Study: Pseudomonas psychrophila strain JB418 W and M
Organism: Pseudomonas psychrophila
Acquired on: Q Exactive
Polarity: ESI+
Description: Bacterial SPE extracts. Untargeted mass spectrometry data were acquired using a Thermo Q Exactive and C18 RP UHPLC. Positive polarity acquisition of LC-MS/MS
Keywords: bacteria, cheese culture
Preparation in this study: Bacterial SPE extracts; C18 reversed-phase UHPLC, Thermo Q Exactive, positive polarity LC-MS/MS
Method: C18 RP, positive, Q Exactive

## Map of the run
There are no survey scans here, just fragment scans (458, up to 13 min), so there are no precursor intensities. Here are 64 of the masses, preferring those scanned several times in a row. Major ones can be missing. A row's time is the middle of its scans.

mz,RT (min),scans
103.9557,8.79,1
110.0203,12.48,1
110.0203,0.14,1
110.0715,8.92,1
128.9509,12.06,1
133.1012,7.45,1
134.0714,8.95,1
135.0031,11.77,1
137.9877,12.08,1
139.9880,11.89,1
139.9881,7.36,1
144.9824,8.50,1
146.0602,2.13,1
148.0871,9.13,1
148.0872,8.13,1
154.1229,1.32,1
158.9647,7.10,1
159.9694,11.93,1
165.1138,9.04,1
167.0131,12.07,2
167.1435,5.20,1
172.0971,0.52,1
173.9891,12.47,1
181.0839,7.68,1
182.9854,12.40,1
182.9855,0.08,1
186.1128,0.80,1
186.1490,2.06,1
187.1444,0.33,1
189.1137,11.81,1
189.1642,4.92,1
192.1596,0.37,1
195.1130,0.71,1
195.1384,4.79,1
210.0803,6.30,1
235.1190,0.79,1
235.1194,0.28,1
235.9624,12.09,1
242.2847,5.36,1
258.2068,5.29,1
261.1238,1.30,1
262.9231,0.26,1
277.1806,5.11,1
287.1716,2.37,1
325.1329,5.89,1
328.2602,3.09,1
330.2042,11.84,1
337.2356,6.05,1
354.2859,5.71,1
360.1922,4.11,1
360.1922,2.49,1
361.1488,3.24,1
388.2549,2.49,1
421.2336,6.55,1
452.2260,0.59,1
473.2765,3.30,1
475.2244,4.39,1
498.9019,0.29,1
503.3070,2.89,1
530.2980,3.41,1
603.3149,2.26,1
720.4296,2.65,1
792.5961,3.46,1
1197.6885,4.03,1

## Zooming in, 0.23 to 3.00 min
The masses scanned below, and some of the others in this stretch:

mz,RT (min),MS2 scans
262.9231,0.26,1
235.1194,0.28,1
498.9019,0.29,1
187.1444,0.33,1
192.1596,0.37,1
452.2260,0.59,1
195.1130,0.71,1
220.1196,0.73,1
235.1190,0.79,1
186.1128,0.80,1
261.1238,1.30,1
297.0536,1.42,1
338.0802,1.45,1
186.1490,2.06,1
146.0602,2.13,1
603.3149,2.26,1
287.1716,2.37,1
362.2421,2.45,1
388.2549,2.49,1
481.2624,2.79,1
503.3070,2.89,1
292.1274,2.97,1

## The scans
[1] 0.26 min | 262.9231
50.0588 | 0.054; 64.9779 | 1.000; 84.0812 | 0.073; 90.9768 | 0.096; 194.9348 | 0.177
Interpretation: Likely inorganic or metal-containing ion.

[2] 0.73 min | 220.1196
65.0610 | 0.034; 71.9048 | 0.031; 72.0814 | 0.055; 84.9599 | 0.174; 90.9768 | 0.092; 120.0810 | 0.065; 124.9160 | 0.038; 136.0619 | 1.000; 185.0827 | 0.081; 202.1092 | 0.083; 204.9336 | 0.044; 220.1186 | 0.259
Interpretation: [M+H]+ of C10H13N5O, probably Zeatin, CC(=CCNc1nc[nH]c2ncnc1-2)CO. Likely class: Imidazopyrimidines.
Structure candidates for C10H13N5O [M+H]+, most likely first:
  Zeatin, CC(=CCNc1nc[nH]c2ncnc1-2)CO, p=89%
  not listed, p=11%

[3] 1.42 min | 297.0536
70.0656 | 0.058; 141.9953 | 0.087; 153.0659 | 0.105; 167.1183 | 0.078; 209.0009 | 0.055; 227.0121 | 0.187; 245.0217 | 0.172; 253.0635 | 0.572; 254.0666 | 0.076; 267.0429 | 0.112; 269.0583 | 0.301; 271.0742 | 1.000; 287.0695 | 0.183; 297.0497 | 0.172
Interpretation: Reads as iron adduct ion (FeC11H17N2O4+).

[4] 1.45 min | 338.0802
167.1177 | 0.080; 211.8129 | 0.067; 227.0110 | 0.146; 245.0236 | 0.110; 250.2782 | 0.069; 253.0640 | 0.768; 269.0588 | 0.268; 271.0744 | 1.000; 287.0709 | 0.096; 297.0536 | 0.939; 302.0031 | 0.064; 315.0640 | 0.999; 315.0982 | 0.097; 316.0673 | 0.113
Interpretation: No annotation.

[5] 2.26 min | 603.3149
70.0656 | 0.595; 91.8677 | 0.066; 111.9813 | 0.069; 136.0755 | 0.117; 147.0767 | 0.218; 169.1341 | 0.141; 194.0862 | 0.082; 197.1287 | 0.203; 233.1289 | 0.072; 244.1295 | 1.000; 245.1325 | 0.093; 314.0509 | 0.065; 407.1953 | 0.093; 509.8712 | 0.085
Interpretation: Likely CC(C)C(N)C(=O)N1CCCC1C(=O)NC(Cc1ccc(O)cc1)C(=O)N1CCCC1C(=O)NC(CCC(N)=O)C(=O)O or a close isomer (C29H42N6O8, [M+H]+). Likely class: Polypeptides.

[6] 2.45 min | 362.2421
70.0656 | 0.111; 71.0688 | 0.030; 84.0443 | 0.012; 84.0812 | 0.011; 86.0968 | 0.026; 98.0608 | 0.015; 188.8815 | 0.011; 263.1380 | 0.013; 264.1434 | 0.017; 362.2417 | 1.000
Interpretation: [M+Na]+ of C18H33N3O3, probably O=C1CCCCCNC(=O)CCCCCNC(=O)CCCCCN1. Likely class: Lactams. Another ion of the same compound would help confirm this.

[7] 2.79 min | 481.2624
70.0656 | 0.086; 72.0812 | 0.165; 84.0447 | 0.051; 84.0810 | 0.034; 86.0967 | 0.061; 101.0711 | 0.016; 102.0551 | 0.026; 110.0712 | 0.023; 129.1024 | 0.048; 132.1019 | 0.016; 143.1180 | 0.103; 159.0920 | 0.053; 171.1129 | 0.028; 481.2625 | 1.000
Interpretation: Low-mass fragments fit 159.0920 C10H11N2+, 143.1180 C7H15N2O+, 86.0967 C5H12N+, 72.0812 C4H10N+, 70.0656 C4H8N+. Possible markers: 159.0920 (tryptophan immonium), 86.0967 (leucine or isoleucine immonium), 70.0656 (proline immonium). Ranked ion formulas (unconfirmed): C18H37N6O9+ 0.08.

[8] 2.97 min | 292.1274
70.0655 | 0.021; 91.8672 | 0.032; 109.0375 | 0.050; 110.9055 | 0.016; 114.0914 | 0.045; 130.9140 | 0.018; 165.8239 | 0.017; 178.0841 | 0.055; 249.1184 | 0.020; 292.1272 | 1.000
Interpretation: Tentative composition C12H19N3NaO4+.

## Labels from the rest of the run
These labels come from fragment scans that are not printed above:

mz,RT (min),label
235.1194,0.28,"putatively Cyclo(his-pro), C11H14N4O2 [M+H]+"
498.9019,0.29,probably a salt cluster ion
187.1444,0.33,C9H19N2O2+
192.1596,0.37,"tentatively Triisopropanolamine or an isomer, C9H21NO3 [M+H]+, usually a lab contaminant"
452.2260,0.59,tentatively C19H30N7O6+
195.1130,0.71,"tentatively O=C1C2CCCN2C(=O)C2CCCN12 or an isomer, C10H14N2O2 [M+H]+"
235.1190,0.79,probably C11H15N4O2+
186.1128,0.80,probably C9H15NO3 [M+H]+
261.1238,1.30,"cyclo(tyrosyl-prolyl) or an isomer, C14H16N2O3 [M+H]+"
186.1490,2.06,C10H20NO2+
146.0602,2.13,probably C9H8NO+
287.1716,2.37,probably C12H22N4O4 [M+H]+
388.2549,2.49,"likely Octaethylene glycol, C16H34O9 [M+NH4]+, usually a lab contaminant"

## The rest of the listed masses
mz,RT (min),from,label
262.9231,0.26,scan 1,probably an inorganic or metal-containing ion
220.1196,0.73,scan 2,"likely Zeatin, C10H13N5O [M+H]+"
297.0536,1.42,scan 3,probably an iron adduct ion
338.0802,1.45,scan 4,unknown
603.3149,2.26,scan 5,"likely CC(C)C(N)C(=O)N1CCCC1C(=O)NC(Cc1ccc(O)cc1)C(=O)N1CCCC1C(=O)NC(CCC(N)=O)C(=O)O or an isomer, C29H42N6O8 [M+H]+"
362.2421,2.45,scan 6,"likely O=C1CCCCCNC(=O)CCCCCNC(=O)CCCCCN1, C18H33N3O3 [M+Na]+, usually a lab contaminant"
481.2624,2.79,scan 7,unknown
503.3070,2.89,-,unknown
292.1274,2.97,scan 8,tentatively C12H19N3NaO4+